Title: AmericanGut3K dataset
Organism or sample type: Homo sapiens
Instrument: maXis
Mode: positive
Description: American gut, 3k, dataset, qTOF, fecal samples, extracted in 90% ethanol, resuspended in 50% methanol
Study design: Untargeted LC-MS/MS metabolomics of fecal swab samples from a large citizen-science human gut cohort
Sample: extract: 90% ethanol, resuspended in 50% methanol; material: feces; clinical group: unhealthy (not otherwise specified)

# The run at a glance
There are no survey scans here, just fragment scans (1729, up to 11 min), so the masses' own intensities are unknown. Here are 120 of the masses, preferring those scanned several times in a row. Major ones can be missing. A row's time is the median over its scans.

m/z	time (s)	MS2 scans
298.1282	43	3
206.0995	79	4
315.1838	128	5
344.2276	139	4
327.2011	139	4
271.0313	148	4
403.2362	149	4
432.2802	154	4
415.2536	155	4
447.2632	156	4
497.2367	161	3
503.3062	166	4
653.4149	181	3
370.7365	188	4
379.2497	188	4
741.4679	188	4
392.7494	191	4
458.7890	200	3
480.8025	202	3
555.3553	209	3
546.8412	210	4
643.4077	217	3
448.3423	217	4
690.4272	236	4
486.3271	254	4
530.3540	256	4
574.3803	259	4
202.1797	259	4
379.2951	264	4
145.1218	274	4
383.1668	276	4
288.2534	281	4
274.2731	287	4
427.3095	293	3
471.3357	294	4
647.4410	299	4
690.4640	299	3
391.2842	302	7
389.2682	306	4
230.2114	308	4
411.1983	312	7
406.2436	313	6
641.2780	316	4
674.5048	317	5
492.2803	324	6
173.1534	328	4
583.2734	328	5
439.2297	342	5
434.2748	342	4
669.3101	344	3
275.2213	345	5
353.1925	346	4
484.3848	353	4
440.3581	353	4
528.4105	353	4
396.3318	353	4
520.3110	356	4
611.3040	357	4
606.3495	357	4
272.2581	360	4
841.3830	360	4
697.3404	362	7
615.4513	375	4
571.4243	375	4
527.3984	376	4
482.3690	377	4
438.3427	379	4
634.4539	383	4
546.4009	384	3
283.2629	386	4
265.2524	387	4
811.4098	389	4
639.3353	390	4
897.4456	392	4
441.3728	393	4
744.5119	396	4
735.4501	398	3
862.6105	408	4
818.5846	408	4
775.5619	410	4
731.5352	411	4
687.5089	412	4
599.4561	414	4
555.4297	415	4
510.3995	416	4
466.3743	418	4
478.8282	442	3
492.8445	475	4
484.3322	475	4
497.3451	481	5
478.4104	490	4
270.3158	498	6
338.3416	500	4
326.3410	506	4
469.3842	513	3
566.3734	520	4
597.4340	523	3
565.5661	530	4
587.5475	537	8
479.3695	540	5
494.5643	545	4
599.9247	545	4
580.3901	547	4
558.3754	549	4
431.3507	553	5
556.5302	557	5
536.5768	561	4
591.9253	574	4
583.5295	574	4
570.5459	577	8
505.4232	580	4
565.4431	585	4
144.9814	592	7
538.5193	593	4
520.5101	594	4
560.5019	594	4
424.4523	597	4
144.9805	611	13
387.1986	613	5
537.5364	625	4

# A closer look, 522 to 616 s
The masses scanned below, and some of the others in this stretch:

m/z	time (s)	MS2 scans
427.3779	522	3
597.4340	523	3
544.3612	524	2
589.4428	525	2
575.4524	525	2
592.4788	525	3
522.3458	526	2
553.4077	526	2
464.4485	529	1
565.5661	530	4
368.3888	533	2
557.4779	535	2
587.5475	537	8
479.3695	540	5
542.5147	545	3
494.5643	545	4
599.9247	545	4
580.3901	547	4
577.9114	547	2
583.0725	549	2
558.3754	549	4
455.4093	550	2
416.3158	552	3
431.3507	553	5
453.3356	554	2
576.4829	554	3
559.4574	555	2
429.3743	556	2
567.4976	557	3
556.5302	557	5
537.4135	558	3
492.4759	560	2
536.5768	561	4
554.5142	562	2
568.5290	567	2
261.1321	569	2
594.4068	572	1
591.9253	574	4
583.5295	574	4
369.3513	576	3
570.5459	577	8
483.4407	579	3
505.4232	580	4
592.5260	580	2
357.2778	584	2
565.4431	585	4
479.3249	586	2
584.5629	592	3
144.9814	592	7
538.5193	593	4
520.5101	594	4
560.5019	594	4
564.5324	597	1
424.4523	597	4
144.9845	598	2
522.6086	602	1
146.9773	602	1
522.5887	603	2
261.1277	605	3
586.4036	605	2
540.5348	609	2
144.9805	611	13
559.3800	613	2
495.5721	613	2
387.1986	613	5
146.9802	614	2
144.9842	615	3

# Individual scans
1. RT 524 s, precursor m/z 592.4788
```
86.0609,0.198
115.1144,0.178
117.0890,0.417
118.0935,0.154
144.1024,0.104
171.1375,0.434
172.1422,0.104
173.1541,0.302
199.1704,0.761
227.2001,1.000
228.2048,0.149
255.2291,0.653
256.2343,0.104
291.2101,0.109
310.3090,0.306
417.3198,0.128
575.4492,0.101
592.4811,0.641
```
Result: Best ion formula, uncertain: C32H66NO8+. Another ion of the same compound would help confirm this.

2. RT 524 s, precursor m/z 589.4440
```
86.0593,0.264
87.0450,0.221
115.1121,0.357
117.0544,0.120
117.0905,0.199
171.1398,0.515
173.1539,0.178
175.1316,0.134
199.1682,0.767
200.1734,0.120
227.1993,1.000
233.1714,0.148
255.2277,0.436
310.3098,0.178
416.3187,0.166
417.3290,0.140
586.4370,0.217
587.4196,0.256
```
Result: Best ion formula, uncertain: C36H61O6+. This scan alone may not settle the call.

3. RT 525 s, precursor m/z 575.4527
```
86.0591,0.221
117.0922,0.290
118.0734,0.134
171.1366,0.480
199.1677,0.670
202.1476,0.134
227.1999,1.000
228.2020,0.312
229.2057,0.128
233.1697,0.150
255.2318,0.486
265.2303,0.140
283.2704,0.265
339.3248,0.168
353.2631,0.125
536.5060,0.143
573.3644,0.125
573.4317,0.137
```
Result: The ion is C32H63O8+. This scan alone may not settle the call.

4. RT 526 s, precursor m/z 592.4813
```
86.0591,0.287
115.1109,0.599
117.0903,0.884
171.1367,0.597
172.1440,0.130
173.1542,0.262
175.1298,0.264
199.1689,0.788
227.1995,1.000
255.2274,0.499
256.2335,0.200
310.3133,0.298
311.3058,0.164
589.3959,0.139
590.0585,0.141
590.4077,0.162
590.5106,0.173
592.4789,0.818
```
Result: Best ion formula, uncertain: C32H66NO8+. This scan alone may not settle the call.

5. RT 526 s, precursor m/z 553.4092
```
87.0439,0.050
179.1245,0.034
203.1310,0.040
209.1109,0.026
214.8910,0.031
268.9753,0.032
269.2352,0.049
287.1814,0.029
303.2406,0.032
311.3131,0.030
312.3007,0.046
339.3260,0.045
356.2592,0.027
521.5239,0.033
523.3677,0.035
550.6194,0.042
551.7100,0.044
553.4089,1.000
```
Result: Best ion formula, uncertain: C30H58NaO7+. Another ion of the same compound would help confirm this.

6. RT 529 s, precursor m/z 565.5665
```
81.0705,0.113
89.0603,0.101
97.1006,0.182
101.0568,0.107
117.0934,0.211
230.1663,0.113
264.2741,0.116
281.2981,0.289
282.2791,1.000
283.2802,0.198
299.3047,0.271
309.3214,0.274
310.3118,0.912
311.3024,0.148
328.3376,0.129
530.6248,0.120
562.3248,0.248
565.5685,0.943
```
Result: Fragment formulas: 310.3118 C20H40NO+, 299.3047 C18H39N2O+, 282.2791 C18H36NO+, 97.1006 C7H13+. Best ion formula, uncertain: C36H73N2O2+.
Chance of each structure for C36H72N2O2 [M+H]+: N-[2-(hexadecanoylamino)ethyl]octadecanamide, CCCCCCCCCCCCCCCCCC(=O)NCCNC(=O)CCCCCCCCCCCCCCC 0.32 | N-[4-(hexadecanoylamino)butyl]hexadecanamide, CCCCCCCCCCCCCCCC(=O)NCCCCNC(=O)CCCCCCCCCCCCCCC 0.07 | 2-[2-(octadecanoylamino)ethyl]hexadecanamide, CCCCCCCCCCCCCCCCCC(=O)NCCC(CCCCCCCCCCCCCC)C(N)=O 0.04 | something else 0.57

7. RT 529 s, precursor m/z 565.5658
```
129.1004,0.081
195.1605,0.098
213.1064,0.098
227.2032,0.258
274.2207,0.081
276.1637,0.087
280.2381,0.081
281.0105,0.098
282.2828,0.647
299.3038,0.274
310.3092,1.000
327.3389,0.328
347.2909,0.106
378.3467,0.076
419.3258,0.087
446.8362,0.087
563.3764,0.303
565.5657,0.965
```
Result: Fragments: 310.3092 C20H40NO+, 299.3038 C18H39N2O+. Best ion formula, uncertain: C36H73N2O2+.

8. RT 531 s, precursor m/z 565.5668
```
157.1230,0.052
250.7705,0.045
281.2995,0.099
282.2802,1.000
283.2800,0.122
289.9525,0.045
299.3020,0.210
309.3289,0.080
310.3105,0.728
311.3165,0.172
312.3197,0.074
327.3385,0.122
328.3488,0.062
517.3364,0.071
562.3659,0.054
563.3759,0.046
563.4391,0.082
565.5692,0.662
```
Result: [M+H]+ of C36H72N2O2; probably N-[2-(hexadecanoylamino)ethyl]octadecanamide, CCCCCCCCCCCCCCCCCC(=O)NCCNC(=O)CCCCCCCCCCCCCCC or a near isomer. This scan alone may not settle the call.

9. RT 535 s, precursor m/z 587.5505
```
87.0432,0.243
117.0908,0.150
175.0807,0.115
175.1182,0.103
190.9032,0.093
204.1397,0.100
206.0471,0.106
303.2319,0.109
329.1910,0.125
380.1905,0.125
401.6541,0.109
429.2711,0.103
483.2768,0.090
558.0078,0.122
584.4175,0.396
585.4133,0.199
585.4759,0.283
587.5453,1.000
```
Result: Best ion formula, uncertain: C36H72N2NaO2+. Another ion of the same compound would help confirm this.

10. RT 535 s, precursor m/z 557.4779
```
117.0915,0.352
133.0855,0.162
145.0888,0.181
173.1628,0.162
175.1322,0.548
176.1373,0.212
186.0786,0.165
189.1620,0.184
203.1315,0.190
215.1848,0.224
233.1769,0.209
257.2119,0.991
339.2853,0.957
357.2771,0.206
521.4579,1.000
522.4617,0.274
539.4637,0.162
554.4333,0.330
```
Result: Assigned product ions: 521.4579 C33H61O4+, 257.2119 C15H29O3+, 175.1322 C9H19O3+, 117.0915 C6H13O2+. Best ion formula, uncertain: C33H65O6+.

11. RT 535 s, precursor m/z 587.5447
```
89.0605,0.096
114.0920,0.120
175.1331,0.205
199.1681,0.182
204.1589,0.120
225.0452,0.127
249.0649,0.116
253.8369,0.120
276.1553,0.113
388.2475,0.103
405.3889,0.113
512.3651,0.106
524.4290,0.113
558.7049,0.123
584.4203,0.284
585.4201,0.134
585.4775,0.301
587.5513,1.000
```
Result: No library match. No formula scored well. Small ions: 114.0920 C6H12NO+, 89.0605 C4H9O2+. Often a marker: 89.0605 (polyethylene glycol unit); isomers are possible.

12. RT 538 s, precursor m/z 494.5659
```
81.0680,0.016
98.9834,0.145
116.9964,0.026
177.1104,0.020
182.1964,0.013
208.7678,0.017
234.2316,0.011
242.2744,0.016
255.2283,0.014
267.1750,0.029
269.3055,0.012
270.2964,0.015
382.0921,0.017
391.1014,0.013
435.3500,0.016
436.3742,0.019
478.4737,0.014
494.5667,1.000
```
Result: Best ion formula, uncertain: C34H72N+. This scan alone may not settle the call.

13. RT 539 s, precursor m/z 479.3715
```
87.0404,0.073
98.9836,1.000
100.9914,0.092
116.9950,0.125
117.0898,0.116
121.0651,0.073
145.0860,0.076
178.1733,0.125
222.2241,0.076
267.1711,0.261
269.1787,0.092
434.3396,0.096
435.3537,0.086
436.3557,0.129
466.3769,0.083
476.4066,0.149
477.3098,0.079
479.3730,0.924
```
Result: Best ion formula, uncertain: C27H52NaO5+.

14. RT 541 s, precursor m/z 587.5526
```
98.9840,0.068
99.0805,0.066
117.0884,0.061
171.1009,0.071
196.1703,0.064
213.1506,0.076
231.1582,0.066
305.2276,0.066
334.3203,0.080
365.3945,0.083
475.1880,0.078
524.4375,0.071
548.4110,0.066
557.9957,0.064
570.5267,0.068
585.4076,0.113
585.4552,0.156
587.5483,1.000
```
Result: Best ion formula, uncertain: C36H72N2NaO2+. Another ion of the same compound would help confirm this.

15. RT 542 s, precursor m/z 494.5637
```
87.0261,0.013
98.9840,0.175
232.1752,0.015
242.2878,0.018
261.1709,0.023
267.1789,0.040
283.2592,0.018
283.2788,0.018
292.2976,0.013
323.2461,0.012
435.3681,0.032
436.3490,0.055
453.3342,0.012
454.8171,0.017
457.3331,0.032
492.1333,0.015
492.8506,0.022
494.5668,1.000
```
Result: Best ion formula, uncertain: C34H72N+. This scan alone may not settle the call.

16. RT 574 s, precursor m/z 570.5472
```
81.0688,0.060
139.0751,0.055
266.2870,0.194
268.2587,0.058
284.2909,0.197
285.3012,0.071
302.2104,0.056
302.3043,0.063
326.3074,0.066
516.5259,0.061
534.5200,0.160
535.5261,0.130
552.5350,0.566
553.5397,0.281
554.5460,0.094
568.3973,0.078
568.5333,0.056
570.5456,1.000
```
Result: Fragments: 552.5350 C35H70NO3+, 534.5200 C35H68NO2+, 302.3043 C18H40NO2+, 139.0751 C8H11O2+, 81.0688 C6H9+. [M+H]+ of Cer 35:0;O3, C35H71NO4.

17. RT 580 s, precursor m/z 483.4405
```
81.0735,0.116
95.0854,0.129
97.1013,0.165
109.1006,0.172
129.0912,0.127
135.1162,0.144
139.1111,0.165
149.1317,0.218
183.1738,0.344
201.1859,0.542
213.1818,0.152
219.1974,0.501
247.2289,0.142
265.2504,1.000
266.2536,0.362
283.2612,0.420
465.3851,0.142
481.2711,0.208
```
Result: Assigned product ions: 283.2612 C18H35O2+, 265.2504 C18H33O+, 183.1738 C12H23O+. [M+H]+ of C30H58O4; a weak lead is 12-dodecanoyloxyoctadecanoic acid, CCCCCCCCCCCC(=O)OC(CCCCCC)CCCCCCCCCCC(=O)O or something close to it. Likely class: Fatty Acyls.
Chance of each structure for C30H58O4 [M+H]+: FAHFA 30:0, CCCCCCCCCCCC(=O)OC(CCCCCCCCC)CCCCCCCC(=O)O 0.10 | 12-dodecanoyloxyoctadecanoic acid, CCCCCCCCCCCC(=O)OC(CCCCCC)CCCCCCCCCCC(=O)O 0.10 | 10-dodecanoyloxyoctadecanoic acid, CCCCCCCCCCCC(=O)OC(CCCCCCCC)CCCCCCCCC(=O)O 0.04 | something else 0.76

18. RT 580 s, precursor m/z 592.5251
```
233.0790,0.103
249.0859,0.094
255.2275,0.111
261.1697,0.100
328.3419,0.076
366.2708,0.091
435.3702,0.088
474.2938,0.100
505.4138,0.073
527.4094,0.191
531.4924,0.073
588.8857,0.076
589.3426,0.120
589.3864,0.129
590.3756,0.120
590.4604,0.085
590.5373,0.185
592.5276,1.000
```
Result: Comes out with scan 16, and together they fit one molecule, C35H71NO4, as [M+H]+ there and [M+Na]+ here. So this ion is probably C35H71NNaO4+.

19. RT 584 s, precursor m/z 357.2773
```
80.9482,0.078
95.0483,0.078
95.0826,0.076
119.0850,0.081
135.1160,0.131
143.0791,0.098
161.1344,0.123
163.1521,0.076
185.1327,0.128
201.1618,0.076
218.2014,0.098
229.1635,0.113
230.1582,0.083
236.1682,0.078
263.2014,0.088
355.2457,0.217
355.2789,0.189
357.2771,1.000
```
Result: The ion is C24H37O2+. This scan alone may not settle the call.

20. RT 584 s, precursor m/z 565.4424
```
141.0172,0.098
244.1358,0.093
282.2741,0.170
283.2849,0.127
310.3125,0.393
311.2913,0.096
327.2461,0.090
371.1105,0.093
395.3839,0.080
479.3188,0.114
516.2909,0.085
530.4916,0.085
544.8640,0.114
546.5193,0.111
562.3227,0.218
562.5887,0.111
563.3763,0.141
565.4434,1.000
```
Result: Best ion formula, uncertain: C32H62NaO6+. Another ion of the same compound would help confirm this. Some main peaks are unassigned, so the spectrum may be mixed.

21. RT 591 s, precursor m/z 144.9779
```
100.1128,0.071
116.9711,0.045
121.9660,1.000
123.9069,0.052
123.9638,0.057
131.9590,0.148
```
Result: Likely inorganic or metal-containing ion.

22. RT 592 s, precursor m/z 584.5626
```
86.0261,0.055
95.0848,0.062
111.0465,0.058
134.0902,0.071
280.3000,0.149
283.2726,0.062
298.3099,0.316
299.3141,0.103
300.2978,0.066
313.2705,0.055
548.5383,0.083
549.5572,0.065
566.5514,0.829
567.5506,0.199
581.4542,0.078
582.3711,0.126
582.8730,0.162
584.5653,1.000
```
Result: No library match. Ranked ion formulas (unconfirmed): C36H74NO4+ 0.86. Top candidate: [M+H]+ of C36H73NO4. Assuming C36H74NO4+: fragments: 566.5514 C36H72NO3+, 298.3099 C19H40NO+, 280.3000 C19H38N+. Mass differences fit H2O to 566.5514.

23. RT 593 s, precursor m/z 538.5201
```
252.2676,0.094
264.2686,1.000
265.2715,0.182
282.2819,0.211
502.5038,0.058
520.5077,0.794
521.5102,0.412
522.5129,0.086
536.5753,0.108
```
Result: The precursor loses H2O (water) to 520.5077. Characteristic ions: 264.2686 d18:1 sphingoid base. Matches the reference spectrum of Cer 18:1;O2/16:0: C34H67NO3, ion [M+H]+. Double-bond positions are not determined.

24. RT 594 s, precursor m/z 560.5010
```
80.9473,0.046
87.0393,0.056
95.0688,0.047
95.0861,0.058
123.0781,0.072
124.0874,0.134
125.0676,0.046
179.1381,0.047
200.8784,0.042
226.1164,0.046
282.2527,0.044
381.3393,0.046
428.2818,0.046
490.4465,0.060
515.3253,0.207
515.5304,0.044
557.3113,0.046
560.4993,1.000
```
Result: Comes out with scan 23, and together they fit one molecule, C34H67NO3, as [M+H]+ there and [M+Na]+ here. From this scan alone: Best ion formula, uncertain: C36H66NO3+. This scan alone may not settle the call.

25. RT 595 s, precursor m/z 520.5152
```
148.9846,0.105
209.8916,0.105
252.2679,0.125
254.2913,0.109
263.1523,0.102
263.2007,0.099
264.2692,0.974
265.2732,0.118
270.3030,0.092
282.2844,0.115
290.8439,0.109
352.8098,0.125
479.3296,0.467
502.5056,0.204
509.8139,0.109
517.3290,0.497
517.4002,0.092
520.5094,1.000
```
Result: Comes out with scan 23, and together they fit one molecule, C34H67NO3, as [M+H]+ there and [M+H-H2O]+ here. Going by this scan only: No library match. No formula scored well. Mass differences fit H2O to 502.5056.

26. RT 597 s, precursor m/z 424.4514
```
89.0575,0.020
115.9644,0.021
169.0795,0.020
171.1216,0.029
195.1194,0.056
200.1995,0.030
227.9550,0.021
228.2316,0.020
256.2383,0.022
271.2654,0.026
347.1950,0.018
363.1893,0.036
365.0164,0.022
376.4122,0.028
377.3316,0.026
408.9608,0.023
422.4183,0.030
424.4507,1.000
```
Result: Best ion formula, uncertain: C28H58NO+. This scan alone may not settle the call.

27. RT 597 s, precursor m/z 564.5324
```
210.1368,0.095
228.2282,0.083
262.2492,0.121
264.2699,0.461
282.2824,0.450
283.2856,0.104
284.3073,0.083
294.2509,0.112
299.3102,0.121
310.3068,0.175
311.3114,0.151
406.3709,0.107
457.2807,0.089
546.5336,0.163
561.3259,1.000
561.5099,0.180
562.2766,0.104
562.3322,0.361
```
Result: The ion is C36H70NO3+. This scan alone may not settle the call. Some main peaks are unassigned, so the spectrum may be mixed.

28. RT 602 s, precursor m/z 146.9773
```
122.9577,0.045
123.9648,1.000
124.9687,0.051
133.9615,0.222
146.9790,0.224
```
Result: Likely inorganic or metal-containing ion.

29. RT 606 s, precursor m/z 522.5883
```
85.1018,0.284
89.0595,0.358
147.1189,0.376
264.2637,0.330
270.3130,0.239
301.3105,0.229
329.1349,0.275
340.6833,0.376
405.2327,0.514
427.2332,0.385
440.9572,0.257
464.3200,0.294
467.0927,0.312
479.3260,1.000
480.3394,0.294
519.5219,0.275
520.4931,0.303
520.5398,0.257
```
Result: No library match. No formula scored well. Small ions: 89.0595 C4H9O2+, 85.1018 C6H13+. Often a marker: 89.0595 (polyethylene glycol unit); isomers are possible.

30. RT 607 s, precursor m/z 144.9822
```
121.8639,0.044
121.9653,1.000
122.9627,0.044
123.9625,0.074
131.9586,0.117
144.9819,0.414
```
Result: Likely inorganic or metal-containing ion.

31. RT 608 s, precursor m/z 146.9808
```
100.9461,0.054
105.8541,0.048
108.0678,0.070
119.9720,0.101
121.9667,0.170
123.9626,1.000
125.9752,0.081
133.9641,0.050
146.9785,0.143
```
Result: Likely inorganic or metal-containing ion.

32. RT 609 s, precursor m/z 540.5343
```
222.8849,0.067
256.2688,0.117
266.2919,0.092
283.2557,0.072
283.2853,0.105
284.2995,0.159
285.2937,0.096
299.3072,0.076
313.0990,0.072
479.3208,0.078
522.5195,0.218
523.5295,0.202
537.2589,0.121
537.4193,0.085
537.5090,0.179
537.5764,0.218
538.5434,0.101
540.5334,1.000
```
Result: Best ion formula, uncertain: C34H70NO3+.

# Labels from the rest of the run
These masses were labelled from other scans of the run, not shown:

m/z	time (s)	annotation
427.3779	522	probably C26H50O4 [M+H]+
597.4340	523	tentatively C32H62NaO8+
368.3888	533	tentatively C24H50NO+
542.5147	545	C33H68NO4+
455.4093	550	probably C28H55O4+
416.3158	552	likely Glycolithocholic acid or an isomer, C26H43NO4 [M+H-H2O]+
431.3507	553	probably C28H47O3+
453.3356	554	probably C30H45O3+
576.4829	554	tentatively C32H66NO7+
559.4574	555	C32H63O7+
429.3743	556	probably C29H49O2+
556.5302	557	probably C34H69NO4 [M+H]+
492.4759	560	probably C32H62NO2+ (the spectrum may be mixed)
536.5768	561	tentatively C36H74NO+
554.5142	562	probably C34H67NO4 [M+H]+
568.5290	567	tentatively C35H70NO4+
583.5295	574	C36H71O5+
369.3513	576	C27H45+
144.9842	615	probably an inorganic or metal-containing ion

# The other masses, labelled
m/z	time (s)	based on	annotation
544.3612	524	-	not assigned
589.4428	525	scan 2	tentatively C36H61O6+
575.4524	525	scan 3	probably C32H63O8+
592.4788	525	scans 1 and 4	tentatively C32H66NO8+
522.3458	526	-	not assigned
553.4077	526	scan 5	tentatively C30H58NaO7+
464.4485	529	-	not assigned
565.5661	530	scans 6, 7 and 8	likely N-[2-(hexadecanoylamino)ethyl]octadecanamide or an isomer, C36H72N2O2 [M+H]+, usually a lab contaminant
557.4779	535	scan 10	tentatively C33H65O6+
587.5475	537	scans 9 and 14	tentatively C36H72N2NaO2+
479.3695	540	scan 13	tentatively C27H52NaO5+
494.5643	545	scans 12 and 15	tentatively C34H72N+
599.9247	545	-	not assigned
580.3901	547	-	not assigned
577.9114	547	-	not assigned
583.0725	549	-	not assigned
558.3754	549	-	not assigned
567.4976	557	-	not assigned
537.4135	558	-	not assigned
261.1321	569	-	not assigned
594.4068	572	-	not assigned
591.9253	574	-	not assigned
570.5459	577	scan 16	Cer 35:0;O3, C35H71NO4 [M+H]+
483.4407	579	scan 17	tentatively 12-dodecanoyloxyoctadecanoic acid or an isomer, C30H58O4 [M+H]+
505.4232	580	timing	probably [M+Na]+ of the molecule that gives 483.4407 (tentatively 12-dodecanoyloxyoctadecanoic acid or an isomer)
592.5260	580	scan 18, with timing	probably [M+Na]+ of the molecule that gives 570.5459 (Cer 35:0;O3)
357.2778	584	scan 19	probably C24H37O2+
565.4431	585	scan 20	tentatively C32H62NaO6+ (the spectrum may be mixed)
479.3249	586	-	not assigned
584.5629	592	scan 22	not assigned
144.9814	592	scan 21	probably an inorganic or metal-containing ion
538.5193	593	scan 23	putatively Cer 18:1;O2/16:0, C34H67NO3 [M+H]+
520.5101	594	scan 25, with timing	probably [M+H-H2O]+ of the molecule that gives 538.5193 (putatively Cer 18:1;O2/16:0)
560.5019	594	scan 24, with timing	tentatively C36H66NO3+, though it may just be [M+Na]+ of the molecule that gives 538.5193 (putatively Cer 18:1;O2/16:0)
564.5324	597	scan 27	probably C36H70NO3+ (the spectrum may be mixed)
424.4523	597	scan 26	tentatively C28H58NO+
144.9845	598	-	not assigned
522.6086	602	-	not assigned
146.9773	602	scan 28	probably an inorganic or metal-containing ion
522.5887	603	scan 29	not assigned
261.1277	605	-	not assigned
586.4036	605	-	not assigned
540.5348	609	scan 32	tentatively C34H70NO3+
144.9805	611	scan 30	probably an inorganic or metal-containing ion
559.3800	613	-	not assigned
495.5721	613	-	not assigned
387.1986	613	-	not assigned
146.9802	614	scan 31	probably an inorganic or metal-containing ion

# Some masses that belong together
- At 577 s, 2 masses probably come from one molecule, Cer 35:0;O3 (C35H71NO4): 570.5459 [M+H]+ and 592.5260 [M+Na]+.
- At 579 s, 2 masses probably come from one molecule, tentatively 12-dodecanoyloxyoctadecanoic acid or an isomer (C30H58O4): 483.4407 [M+H]+ and 505.4232 [M+Na]+.
- At 593 s, 2 masses probably come from one molecule, putatively Cer 18:1;O2/16:0 (C34H67NO3): 538.5193 [M+H]+ and 520.5101 [M+H-H2O]+.